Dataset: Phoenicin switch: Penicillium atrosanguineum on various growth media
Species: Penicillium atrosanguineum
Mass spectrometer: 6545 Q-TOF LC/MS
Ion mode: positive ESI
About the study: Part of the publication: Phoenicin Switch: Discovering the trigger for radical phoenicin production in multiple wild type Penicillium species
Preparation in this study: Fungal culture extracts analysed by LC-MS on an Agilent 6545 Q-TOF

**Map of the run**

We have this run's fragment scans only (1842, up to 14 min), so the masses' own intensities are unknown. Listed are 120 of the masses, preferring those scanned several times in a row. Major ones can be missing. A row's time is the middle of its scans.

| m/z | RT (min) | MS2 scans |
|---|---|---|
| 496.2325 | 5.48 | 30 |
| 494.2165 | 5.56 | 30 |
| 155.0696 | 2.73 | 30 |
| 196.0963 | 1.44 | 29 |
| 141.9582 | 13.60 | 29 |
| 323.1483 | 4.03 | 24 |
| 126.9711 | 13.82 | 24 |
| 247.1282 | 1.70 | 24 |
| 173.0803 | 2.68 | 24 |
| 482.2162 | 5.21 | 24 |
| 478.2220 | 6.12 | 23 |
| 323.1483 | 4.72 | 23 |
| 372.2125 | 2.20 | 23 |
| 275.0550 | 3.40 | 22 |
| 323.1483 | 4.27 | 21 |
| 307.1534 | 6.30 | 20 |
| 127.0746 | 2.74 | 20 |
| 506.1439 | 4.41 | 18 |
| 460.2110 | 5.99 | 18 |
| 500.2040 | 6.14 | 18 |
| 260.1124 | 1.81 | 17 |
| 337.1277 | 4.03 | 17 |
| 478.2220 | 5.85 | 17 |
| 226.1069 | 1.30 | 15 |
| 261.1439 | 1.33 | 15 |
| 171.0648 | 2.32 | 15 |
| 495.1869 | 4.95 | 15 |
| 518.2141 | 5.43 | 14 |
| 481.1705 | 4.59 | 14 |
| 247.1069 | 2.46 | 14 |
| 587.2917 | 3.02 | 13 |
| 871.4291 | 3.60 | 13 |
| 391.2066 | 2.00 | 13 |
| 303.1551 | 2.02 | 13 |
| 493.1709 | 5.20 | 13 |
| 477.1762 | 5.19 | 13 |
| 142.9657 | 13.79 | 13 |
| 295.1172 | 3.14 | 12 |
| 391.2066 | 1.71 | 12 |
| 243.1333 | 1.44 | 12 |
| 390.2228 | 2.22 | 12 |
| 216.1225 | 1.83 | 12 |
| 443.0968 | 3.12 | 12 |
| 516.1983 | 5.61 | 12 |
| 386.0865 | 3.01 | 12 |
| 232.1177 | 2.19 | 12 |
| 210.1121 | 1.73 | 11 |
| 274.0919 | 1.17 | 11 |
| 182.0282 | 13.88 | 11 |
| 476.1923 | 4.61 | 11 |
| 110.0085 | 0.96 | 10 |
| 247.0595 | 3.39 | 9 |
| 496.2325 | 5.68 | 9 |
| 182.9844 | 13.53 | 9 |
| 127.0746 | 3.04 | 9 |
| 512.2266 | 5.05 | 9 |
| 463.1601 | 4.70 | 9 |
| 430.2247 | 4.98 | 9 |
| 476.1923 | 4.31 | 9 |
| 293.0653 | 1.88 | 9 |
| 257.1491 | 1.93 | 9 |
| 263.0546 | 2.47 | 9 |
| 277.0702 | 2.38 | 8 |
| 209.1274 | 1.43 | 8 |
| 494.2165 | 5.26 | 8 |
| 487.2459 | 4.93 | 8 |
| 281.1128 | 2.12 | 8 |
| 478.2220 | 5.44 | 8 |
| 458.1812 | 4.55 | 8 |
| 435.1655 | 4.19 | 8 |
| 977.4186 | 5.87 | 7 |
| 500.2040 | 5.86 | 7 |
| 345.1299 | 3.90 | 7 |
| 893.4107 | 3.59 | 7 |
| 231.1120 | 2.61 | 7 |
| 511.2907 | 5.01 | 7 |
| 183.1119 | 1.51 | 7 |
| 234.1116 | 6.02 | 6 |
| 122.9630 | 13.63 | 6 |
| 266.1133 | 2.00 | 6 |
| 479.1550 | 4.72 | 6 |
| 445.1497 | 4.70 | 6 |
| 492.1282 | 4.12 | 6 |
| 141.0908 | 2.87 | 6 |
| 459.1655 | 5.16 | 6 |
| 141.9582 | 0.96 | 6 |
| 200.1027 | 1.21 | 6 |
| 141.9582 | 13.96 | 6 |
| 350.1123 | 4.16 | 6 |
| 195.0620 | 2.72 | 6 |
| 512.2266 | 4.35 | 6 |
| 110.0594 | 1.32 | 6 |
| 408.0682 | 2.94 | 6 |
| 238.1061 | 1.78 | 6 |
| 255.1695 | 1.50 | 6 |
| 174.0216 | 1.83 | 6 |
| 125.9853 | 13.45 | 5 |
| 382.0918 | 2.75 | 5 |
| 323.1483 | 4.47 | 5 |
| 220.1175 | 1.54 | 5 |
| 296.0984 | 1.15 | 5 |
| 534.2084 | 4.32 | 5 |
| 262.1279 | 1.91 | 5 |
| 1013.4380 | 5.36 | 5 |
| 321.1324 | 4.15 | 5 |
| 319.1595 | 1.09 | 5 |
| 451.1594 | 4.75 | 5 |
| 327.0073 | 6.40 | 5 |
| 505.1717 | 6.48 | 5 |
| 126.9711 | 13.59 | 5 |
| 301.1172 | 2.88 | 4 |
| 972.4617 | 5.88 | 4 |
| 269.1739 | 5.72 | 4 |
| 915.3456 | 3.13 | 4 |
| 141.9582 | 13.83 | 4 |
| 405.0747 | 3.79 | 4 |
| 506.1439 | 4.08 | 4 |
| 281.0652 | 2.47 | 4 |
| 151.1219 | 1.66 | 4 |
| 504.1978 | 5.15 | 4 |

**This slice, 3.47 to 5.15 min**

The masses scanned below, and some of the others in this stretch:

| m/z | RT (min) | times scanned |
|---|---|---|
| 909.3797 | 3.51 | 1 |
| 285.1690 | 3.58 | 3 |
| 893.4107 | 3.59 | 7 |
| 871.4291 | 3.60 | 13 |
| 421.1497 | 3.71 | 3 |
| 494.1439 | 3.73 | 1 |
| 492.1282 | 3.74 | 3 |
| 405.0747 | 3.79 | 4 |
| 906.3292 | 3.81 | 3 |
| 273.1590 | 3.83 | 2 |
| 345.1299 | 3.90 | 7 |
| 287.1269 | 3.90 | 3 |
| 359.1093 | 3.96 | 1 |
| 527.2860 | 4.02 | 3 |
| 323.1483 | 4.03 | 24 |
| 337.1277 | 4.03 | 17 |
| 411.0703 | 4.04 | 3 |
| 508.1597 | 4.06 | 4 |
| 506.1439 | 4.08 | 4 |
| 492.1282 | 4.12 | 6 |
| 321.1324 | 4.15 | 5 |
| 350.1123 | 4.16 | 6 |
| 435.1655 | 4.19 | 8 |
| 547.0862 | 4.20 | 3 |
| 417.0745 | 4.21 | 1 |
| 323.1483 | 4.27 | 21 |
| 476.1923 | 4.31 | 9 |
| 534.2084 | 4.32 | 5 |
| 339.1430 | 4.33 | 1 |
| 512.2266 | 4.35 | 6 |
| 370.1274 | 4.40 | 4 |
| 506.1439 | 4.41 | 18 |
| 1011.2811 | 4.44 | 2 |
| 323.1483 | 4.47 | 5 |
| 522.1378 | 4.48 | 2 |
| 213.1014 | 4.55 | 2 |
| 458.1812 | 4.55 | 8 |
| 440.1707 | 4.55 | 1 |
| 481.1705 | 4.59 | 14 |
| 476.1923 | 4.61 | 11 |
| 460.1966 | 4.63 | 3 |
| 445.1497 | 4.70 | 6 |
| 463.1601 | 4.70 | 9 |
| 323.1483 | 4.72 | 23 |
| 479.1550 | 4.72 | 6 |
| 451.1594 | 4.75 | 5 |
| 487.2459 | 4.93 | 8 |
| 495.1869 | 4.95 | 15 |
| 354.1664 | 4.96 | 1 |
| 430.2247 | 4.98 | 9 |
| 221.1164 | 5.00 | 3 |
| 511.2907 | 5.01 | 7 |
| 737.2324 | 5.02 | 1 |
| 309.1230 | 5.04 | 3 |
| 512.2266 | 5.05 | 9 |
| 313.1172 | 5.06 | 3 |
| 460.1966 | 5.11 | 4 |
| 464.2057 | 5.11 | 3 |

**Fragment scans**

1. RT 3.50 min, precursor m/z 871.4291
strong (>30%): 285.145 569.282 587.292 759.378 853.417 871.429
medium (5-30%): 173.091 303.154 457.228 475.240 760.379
Ion C39H63N6O16+, likely [M+H]+ of C39H62N6O16; structure open. Confidence 0.92.
Peak assignments:
871.429 = precursor
853.417 = C39H61N6O15+
Chance of each structure for C39H62N6O16 [M+H]+:
CC(=O)NC(CCCN(O)C(=O)C=C(C)CCOC(=O)C(CCCN(O)C(=O)C=C(C)CCOC(=O)C(CCCN(O)C(=O)C=C(C)CCO)NC(C)=O)NC(C)=O)C(=O)O (in silico), p=0.22
none of these, p=0.78

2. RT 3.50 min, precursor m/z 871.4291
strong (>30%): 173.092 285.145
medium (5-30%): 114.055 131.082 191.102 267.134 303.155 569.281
Ion C39H63N6O16+, likely [M+H]+ of C39H62N6O16; structure open. Confidence 0.80.
Peak assignments:
191.102 = C7H15N2O4+
173.092 = C7H13N2O3+
131.082 = C5H11N2O2+
114.055 = C5H8NO2+
Chance of each structure for C39H62N6O16 [M+H]+:
CC(=O)NC(CCCN(O)C(=O)C=C(C)CCOC(=O)C(CCCN(O)C(=O)C=C(C)CCOC(=O)C(CCCN(O)C(=O)C=C(C)CCO)NC(C)=O)NC(C)=O)C(=O)O (in silico), p=0.18
none of these, p=0.82

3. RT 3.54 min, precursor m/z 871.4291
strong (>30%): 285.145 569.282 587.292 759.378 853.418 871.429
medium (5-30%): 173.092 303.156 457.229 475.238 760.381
Ion C39H63N6O16+, likely [M+H]+ of C39H62N6O16; structure open. Confidence 0.92.
Peak assignments:
871.429 = precursor
853.418 = C39H61N6O15+
173.092 = C7H13N2O3+
Chance of each structure for C39H62N6O16 [M+H]+:
CC(=O)NC(CCCN(O)C(=O)C=C(C)CCOC(=O)C(CCCN(O)C(=O)C=C(C)CCOC(=O)C(CCCN(O)C(=O)C=C(C)CCO)NC(C)=O)NC(C)=O)C(=O)O (in silico), p=0.22
none of these, p=0.78

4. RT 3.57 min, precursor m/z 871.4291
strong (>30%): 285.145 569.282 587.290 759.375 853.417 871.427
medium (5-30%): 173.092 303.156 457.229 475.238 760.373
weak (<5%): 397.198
Ion C39H63N6O16+, likely [M+H]+ of C39H62N6O16; structure open. Confidence 0.92.
Peak assignments:
871.427 = precursor
853.417 = C39H61N6O15+
759.375 = C33H55N6O14+
173.092 = C7H13N2O3+
Chance of each structure for C39H62N6O16 [M+H]+:
CC(=O)NC(CCCN(O)C(=O)C=C(C)CCOC(=O)C(CCCN(O)C(=O)C=C(C)CCOC(=O)C(CCCN(O)C(=O)C=C(C)CCO)NC(C)=O)NC(C)=O)C(=O)O (in silico), p=0.22
none of these, p=0.78

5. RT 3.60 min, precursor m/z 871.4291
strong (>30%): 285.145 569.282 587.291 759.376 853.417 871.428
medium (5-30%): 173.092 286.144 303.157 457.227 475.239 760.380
Ion C39H63N6O16+, likely [M+H]+ of C39H62N6O16; structure open. Confidence 0.92.
Peak assignments:
871.428 = precursor
853.417 = C39H61N6O15+
286.144 = C17H20NO3+
173.092 = C7H13N2O3+
Chance of each structure for C39H62N6O16 [M+H]+:
CC(=O)NC(CCCN(O)C(=O)C=C(C)CCOC(=O)C(CCCN(O)C(=O)C=C(C)CCOC(=O)C(CCCN(O)C(=O)C=C(C)CCO)NC(C)=O)NC(C)=O)C(=O)O (in silico), p=0.22
none of these, p=0.78

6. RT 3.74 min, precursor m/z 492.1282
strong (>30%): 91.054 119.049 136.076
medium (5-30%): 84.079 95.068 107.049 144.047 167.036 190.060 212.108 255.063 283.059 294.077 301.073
Ion formula probably C26H22NO9+. Confidence 0.54.
Peak assignments:
301.073 = C16H13O6+
294.077 = C17H12NO4+
283.059 = C16H11O5+
212.108 = C14H14NO+
136.076 = C8H10NO+
119.049 = C8H7O+
107.049 = C7H7O+
91.054 = C7H7+

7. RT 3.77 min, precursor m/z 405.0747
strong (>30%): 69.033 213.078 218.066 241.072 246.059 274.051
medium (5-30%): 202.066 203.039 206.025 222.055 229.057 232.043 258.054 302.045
Formula candidates: C18H17N2O7S+ 0.26.

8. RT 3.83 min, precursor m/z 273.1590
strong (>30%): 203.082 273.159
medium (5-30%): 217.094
Ion C16H21N2O2+, likely [M+H]+ of C16H20N2O2; structure open. Confidence 0.79.
Peak assignments:
273.159 = precursor
203.082 = C11H11N2O2+
Chance of each structure for C16H20N2O2 [M+H]+:
CC(C)CCOc1ccc2nc3n(c(=O)c2c1)CCC3, p=0.11
none of these, p=0.89

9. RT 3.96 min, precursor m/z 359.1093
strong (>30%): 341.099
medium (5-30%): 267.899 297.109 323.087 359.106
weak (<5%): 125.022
Ion formula probably C17H20NaO7+. Confidence 0.54.
Peak assignments:
359.106 = precursor
341.099 = C17H18NaO6+
297.109 = C16H18NaO4+
125.022 = C4H6NaO3+

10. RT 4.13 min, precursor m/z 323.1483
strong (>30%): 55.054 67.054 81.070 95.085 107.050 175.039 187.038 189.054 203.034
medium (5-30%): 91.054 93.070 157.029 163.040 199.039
Likely metal adduct ion. Confidence 0.61.

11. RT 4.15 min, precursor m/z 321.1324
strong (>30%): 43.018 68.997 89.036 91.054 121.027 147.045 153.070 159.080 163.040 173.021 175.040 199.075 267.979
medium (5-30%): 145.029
Ion C17H21O6+, likely [M+H]+ of C17H20O6; structure open. Confidence 0.83.
Peak assignments:
199.075 = C13H11O2+
175.040 = C10H7O3+
163.040 = C9H7O3+
159.080 = C11H11O+
153.070 = C12H9+
147.045 = C9H7O2+
145.029 = C9H5O2+
91.054 = C7H7+
68.997 = C3HO2+
43.018 = C2H3O+
Chance of each structure for C17H20O6 [M+H]+:
COC(=O)C(C)Oc1ccc2oc(C)c(C(=O)OC(C)C)c2c1, p=0.15
CCOC(=O)c1c(C)oc2ccc(OC(C)C(=O)OCC)cc12, p=0.03
none of these, p=0.82

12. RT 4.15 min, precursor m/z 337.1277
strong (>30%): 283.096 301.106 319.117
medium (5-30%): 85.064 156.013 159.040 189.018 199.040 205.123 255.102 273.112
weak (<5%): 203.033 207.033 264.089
Ion C17H21O7+, likely [M+H]+ of C17H20O7; structure open. Confidence 0.84.
Peak assignments:
319.117 = C17H19O6+
301.106 = C17H17O5+
283.096 = C17H15O4+
273.112 = C16H17O4+
255.102 = C16H15O3+
205.123 = C13H17O2+
85.064 = C5H9O+

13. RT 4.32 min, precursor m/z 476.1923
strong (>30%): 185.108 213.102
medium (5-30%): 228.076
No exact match. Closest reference: Scequinadoline I, CC(C)C1(O)NC(=O)C(CC2(O)c3ccccc3N3C(=O)C(C)(C)NC32)n2c1nc1ccccc1c2=O ([M+H]+ 504.2241), shifted by -28.0313 (-C2H4). (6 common, 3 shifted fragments) So [M+H]+ of C25H25N5O5. The scaffold is a hypothesis.
Peak assignments:
228.076 = C12H10N3O2+
213.102 = C13H13N2O+
185.108 = C12H13N2+

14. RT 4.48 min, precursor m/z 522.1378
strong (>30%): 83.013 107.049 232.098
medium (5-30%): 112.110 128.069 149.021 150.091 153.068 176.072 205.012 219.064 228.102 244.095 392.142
Low-mass fragments fit 83.013 C4H3O2+.

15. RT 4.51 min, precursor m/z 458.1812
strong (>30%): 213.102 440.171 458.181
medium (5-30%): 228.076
Ion formula C25H24N5O4+; adduct and structure open. Confidence 1.00.
Peak assignments:
458.181 = precursor
440.171 = C25H22N5O3+
228.076 = C12H10N3O2+
213.102 = C13H13N2O+

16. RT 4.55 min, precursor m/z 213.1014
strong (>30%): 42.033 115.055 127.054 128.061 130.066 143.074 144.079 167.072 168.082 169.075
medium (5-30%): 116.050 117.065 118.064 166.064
Ion formula C13H13N2O+; adduct and structure open. May be an in-source fragment. Confidence 0.97.
Peak assignments:
169.075 = C11H9N2+
167.072 = C12H9N+•
143.074 = C10H9N+•
130.066 = C9H8N+
128.061 = C10H8+•
127.054 = C10H7+
118.064 = C8H8N+
116.050 = C8H6N+
115.055 = C9H7+
42.033 = C2H4N+

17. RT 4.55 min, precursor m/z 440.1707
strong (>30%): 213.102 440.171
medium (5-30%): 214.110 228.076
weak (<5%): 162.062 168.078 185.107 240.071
Ion formula C25H22N5O3+; adduct and structure open. Confidence 0.98.
Peak assignments:
440.171 = precursor
228.076 = C12H10N3O2+
214.110 = C13H14N2O+•
213.102 = C13H13N2O+
185.107 = C12H13N2+

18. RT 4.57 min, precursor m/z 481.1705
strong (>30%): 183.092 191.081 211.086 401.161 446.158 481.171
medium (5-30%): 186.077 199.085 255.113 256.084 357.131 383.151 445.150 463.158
Ion C24H25N4O7+, likely [M+H]+ of C24H24N4O7; structure open. Confidence 0.92.
Peak assignments:
481.171 = precursor
446.158 = C24H22N4O5+•
445.150 = C24H21N4O5+
256.084 = C14H12N2O3+•
255.113 = C15H15N2O2+
211.086 = C13H11N2O+
199.085 = C9H13NO4+•
191.081 = C10H11N2O2+
186.077 = C8H12NO4+
183.092 = C12H11N2+
Chance of each structure for C24H24N4O7 [M+H]+:
CC(O)c1nc2ccccc2c(=O)n1C(CC1(O)c2ccccc2N2C(=O)C(C)N(O)C21)C(=O)O (in silico), p=0.10
none of these, p=0.90

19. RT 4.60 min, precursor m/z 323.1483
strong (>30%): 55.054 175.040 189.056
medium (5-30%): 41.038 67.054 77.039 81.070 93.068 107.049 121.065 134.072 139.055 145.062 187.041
Ion C17H23O6+, likely [M+H]+ of C17H22O6; structure open. Confidence 0.81.
Peak assignments:
189.056 = C11H9O3+
175.040 = C10H7O3+
139.055 = C11H7+
121.065 = C8H9O+
107.049 = C7H7O+
81.070 = C6H9+
77.039 = C6H5+
67.054 = C5H7+
55.054 = C4H7+
41.038 = C3H5+

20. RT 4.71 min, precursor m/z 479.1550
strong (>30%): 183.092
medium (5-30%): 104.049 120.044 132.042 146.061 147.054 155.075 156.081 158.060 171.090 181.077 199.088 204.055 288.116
Ion C24H23N4O7+, likely [M+H]+ of C24H22N4O7; structure open. Confidence 0.87. Class: Carboxylic acids and derivatives.
Peak assignments:
199.088 = C12H11N2O+
183.092 = C12H11N2+
181.077 = C12H9N2+
158.060 = C10H8NO+
156.081 = C11H10N+
146.061 = C9H8NO+
120.044 = C7H6NO+
104.049 = C7H6N+
Chance of each structure for C24H22N4O7 [M+H]+:
COC(=O)C(CC1(O)c2ccccc2N2C(=O)C(C)(C(=O)O)NC21)n1cnc2ccccc2c1=O (in silico), p=0.11
CC(=O)ON1C(C)C(=O)N2c3ccccc3C(O)(CC(C(=O)O)n3cnc4ccccc4c3=O)C21 (in silico), p=0.04
none of these, p=0.85

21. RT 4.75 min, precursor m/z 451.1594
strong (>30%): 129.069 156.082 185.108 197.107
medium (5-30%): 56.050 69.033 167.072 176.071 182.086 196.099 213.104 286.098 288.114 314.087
[M+H]+ of C23H22N4O6; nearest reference CC1(C)C(=O)N2c3ccccc3C(O)(CC(C(=O)O)n3cnc4ccccc4c3=O)C2N1O, or a close isomer. Class: Diazanaphthalenes.
Peak assignments:
288.114 = C18H14N3O+
286.098 = C18H12N3O+
213.104 = C13H13N2O+
197.107 = C13H13N2+
196.099 = C13H12N2+•
185.108 = C12H13N2+
156.082 = C11H10N+
129.069 = C10H9+
69.033 = C4H5O+
56.050 = C3H6N+

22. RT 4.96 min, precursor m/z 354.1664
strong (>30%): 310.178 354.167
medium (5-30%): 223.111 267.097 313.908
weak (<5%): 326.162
Ion formula probably C19H25NNaO4+. Confidence 0.85.
Peak assignments:
354.167 = precursor
310.178 = C18H25NNaO2+

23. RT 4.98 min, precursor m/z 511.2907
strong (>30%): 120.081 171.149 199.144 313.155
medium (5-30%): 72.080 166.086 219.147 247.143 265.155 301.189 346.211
Ion C28H39N4O5+, likely [M+H]+ of C28H38N4O5; structure open. Confidence 1.00. Class: Polypeptides.
Peak assignments:
313.155 = C18H21N2O3+
265.155 = C14H21N2O3+
247.143 = C14H19N2O2+
199.144 = C10H19N2O2+
171.149 = C9H19N2O+
166.086 = C9H12NO2+
120.081 = C8H10N+
72.080 = C4H10N+
Chance of each structure for C28H38N4O5 [M+H]+:
CC(C)C(N)C(=O)NC(C(=O)NC(Cc1ccccc1)C(=O)NC(Cc1ccccc1)C(=O)O)C(C)C (in silico), p=0.20
Bilaid A, CC(C)C(NC(=O)C(N)Cc1ccccc1)C(=O)NC(C(=O)NC(Cc1ccccc1)C(=O)O)C(C)C, p=0.03
none of these, p=0.77

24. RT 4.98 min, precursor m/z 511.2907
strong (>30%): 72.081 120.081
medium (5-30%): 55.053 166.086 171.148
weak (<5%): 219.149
Ion formula C28H39N4O5+; adduct and structure open. Confidence 1.00. Class: Polypeptides.
Peak assignments:
219.149 = C13H19N2O+
171.148 = C9H19N2O+
166.086 = C9H12NO2+
120.081 = C8H10N+
72.081 = C4H10N+

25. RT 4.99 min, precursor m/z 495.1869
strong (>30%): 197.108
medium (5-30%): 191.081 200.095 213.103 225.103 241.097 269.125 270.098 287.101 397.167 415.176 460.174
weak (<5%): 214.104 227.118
Ion C25H27N4O7+, likely [M+H]+ of C25H26N4O7; structure open. Confidence 0.94. Class: Carboxylic acids and derivatives.
Peak assignments:
460.174 = C25H24N4O5+•
287.101 = C15H15N2O4+
270.098 = C12H16NO6+
269.125 = C11H17N4O4+
241.097 = C14H13N2O2+
227.118 = C14H15N2O+
225.103 = C14H13N2O+
213.103 = C13H13N2O+
200.095 = C12H12N2O+•
197.108 = C13H13N2+
191.081 = C10H11N2O2+
Chance of each structure for C25H26N4O7 [M+H]+:
CC(O)c1nc2ccccc2c(=O)n1C(CC1(O)c2ccccc2N2C(=O)C(C)(C)N(O)C21)C(=O)O (in silico), p=0.19
none of these, p=0.81

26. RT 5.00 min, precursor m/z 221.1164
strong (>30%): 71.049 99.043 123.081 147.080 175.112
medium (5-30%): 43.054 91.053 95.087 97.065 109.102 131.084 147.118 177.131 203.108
Ion C13H17O3+, likely [M+H]+ of C13H16O3; structure open. Confidence 0.95.
Peak assignments:
203.108 = C13H15O2+
175.112 = C12H15O+
147.080 = C10H11O+
123.081 = C8H11O+
109.102 = C8H13+
99.043 = C5H7O2+
97.065 = C6H9O+
91.053 = C7H7+
71.049 = C4H7O+
43.054 = C3H7+
Chance of each structure for C13H16O3 [M+H]+:
4-(2,5-dimethylphenoxy)-2-methylbut-2-enoic acid, CC(=CCOc1cc(C)ccc1C)C(=O)O, p=0.09
4-(2,3-dimethylphenoxy)-2-methylbut-2-enoic acid, CC(=CCOc1cccc(C)c1C)C(=O)O, p=0.05
4-(3,5-dimethylphenoxy)-2-methylbut-2-enoic acid, CC(=CCOc1cc(C)cc(C)c1)C(=O)O, p=0.05
4-(2,6-dimethylphenoxy)-2-methylbut-2-enoic acid, CC(=CCOc1c(C)cccc1C)C(=O)O, p=0.05
none of these, p=0.76

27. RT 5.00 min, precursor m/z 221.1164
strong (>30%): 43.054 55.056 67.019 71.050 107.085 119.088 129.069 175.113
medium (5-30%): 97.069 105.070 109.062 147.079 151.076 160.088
Ion C13H17O3+, likely [M+H]+ of C13H16O3; structure open. Confidence 0.95.
Peak assignments:
175.113 = C12H15O+
160.088 = C11H12O+•
151.076 = C9H11O2+
129.069 = C10H9+
107.085 = C8H11+
105.070 = C8H9+
71.050 = C4H7O+
43.054 = C3H7+
Chance of each structure for C13H16O3 [M+H]+:
1-Oxo-ibuprofen, CC(C)C(=O)c1ccc(C(C)C(=O)O)cc1, p=0.09
8-hydroxy-3,4,7,7-tetramethyl-8H-isochromen-6-one, CC1=C(C)C2=CC(=O)C(C)(C)C(O)C2=CO1, p=0.04
none of these, p=0.87

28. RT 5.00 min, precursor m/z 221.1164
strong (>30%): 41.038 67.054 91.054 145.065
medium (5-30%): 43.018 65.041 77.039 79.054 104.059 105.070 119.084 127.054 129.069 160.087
Ion C13H17O3+, likely [M+H]+ of C13H16O3; structure open. Confidence 0.96.
Peak assignments:
145.065 = C10H9O+
129.069 = C10H9+
127.054 = C10H7+
105.070 = C8H9+
91.054 = C7H7+
79.054 = C6H7+
77.039 = C6H5+
67.054 = C5H7+
43.018 = C2H3O+
41.038 = C3H5+

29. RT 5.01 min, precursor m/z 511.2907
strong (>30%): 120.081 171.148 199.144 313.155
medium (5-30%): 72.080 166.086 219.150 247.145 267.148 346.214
Ion C28H39N4O5+, likely [M+H]+ of C28H38N4O5; structure open. Confidence 1.00.
Peak assignments:
313.155 = C18H21N2O3+
247.145 = C14H19N2O2+
219.150 = C13H19N2O+
199.144 = C10H19N2O2+
171.148 = C9H19N2O+
166.086 = C9H12NO2+
120.081 = C8H10N+
72.080 = C4H10N+
Chance of each structure for C28H38N4O5 [M+H]+:
CC(C)C(N)C(=O)NC(C(=O)NC(Cc1ccccc1)C(=O)NC(Cc1ccccc1)C(=O)O)C(C)C (in silico), p=0.20
Bilaid A, CC(C)C(NC(=O)C(N)Cc1ccccc1)C(=O)NC(C(=O)NC(Cc1ccccc1)C(=O)O)C(C)C, p=0.03
none of these, p=0.77

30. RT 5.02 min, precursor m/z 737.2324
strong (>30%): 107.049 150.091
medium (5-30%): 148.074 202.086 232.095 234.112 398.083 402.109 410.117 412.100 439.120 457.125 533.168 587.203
Formula candidates: C40H37N2O12+ 0.12.

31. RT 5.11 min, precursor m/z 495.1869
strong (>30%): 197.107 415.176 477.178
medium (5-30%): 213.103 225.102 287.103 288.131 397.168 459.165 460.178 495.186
Ion C25H27N4O7+, likely [M+H]+ of C25H26N4O7; structure open. Confidence 0.89.
Peak assignments:
495.186 = precursor
477.178 = C25H25N4O6+
459.165 = C25H23N4O5+
397.168 = C24H21N4O2+
288.131 = C12H20N2O6+•
287.103 = C15H15N2O4+
225.102 = C14H13N2O+
213.103 = C13H13N2O+
197.107 = C13H13N2+

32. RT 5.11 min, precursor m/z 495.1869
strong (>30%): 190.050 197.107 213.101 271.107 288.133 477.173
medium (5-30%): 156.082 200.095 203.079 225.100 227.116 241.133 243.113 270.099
Ion formula probably C25H27N4O7+. Confidence 0.51.
Peak assignments:
288.133 = C15H18N3O3+
271.107 = C15H15N2O3+
270.099 = C12H16NO6+
243.113 = C14H15N2O2+
241.133 = C15H17N2O+
227.116 = C11H17NO4+•
213.101 = C10H15NO4+•
200.095 = C12H12N2O+•
197.107 = C13H13N2+
190.050 = C10H8NO3+
156.082 = C11H10N+

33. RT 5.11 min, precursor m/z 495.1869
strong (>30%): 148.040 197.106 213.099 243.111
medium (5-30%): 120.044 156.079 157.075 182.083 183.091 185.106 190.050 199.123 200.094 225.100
Ion C25H27N4O7+, likely [M+H]+ of C25H26N4O7; structure open. This scan alone may not settle the call. Confidence 0.89.
Peak assignments:
243.111 = C11H17NO5+•
213.099 = C8H13N4O3+
200.094 = C12H12N2O+•
199.123 = C13H15N2+
197.106 = C10H15NO3+•
190.050 = C10H8NO3+
185.106 = C12H13N2+
183.091 = C12H11N2+
182.083 = C12H10N2+•
148.040 = C8H6NO2+
120.044 = C7H6NO+

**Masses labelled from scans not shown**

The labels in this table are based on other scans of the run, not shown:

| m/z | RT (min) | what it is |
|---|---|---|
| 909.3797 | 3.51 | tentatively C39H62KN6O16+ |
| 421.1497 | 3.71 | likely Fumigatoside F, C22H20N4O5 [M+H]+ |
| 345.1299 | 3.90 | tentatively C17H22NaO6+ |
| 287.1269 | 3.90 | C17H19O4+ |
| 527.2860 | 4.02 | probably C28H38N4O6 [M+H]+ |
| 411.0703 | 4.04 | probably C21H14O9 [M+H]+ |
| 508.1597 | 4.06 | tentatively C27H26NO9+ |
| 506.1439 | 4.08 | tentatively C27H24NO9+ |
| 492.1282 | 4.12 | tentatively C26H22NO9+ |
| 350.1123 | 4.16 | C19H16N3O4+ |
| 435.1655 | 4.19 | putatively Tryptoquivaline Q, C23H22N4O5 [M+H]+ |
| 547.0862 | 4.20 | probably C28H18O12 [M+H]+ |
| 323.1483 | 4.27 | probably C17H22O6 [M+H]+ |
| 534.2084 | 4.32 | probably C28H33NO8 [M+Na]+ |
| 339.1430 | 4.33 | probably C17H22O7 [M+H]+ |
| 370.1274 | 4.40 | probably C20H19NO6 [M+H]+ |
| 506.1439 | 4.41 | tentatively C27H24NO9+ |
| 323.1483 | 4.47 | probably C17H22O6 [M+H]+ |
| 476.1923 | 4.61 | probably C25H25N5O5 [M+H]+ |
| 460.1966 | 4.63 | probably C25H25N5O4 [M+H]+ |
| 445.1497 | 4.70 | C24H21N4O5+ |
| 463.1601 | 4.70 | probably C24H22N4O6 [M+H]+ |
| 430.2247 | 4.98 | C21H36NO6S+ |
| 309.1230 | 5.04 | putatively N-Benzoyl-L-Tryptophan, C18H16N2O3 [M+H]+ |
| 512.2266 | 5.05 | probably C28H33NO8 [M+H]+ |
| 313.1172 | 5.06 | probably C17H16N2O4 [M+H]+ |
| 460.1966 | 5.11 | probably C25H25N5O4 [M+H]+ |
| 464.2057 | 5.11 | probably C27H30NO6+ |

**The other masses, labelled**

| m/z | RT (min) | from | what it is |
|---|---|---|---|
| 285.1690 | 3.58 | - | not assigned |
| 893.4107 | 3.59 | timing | probably [M+Na]+ of the molecule that gives 871.4291 (C39H62N6O16) |
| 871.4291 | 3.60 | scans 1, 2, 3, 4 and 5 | probably C39H62N6O16 [M+H]+ |
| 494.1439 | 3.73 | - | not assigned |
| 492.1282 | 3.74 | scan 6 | tentatively C26H22NO9+ |
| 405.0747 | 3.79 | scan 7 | not assigned |
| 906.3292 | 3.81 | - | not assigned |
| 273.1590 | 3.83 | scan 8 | probably C16H20N2O2 [M+H]+ |
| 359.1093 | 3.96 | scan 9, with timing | probably [M+Na]+ of the molecule that gives 337.1277 (C17H20O7) |
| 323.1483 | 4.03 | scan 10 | probably a metal adduct ion |
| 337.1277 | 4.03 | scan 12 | probably C17H20O7 [M+H]+ |
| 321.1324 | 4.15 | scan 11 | probably C17H20O6 [M+H]+ |
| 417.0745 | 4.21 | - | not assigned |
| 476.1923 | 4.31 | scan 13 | probably C25H25N5O5 [M+H]+ |
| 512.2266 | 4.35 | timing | probably [M+H]+ of the molecule that gives 534.2084 (C28H33NO8) |
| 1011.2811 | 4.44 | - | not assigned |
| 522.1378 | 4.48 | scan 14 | not assigned |
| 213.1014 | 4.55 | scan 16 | C13H13N2O+ |
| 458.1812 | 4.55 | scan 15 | C25H24N5O4+ |
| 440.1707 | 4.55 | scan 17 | C25H22N5O3+ |
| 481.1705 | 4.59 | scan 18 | probably C24H24N4O7 [M+H]+ |
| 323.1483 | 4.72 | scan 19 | probably C17H22O6 [M+H]+ |
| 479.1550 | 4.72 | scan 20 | probably C24H22N4O7 [M+H]+ |
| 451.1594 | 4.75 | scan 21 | tentatively CC1(C)C(=O)N2c3ccccc3C(O)(CC(C(=O)O)n3cnc4ccccc4c3=O)C2N1O or an isomer, C23H22N4O6 [M+H]+ |
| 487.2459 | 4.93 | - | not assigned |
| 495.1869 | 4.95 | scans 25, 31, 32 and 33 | probably C25H26N4O7 [M+H]+ |
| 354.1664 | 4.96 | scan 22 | tentatively C19H25NNaO4+ |
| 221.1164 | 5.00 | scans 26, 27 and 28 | probably C13H16O3 [M+H]+ |
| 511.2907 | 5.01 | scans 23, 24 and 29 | probably C28H38N4O5 [M+H]+ |
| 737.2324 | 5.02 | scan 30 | not assigned |

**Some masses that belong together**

- At 3.60 min, 2 masses probably come from one molecule, C39H62N6O16: 871.4291 [M+H]+ and 893.4107 [M+Na]+.
- At 4.03 min, 2 masses probably come from one molecule, C17H20O7: 337.1277 [M+H]+ and 359.1093 [M+Na]+.
- At 4.32 min, 2 masses probably come from one molecule, C28H33NO8: 534.2084 [M+Na]+ and 512.2266 [M+H]+.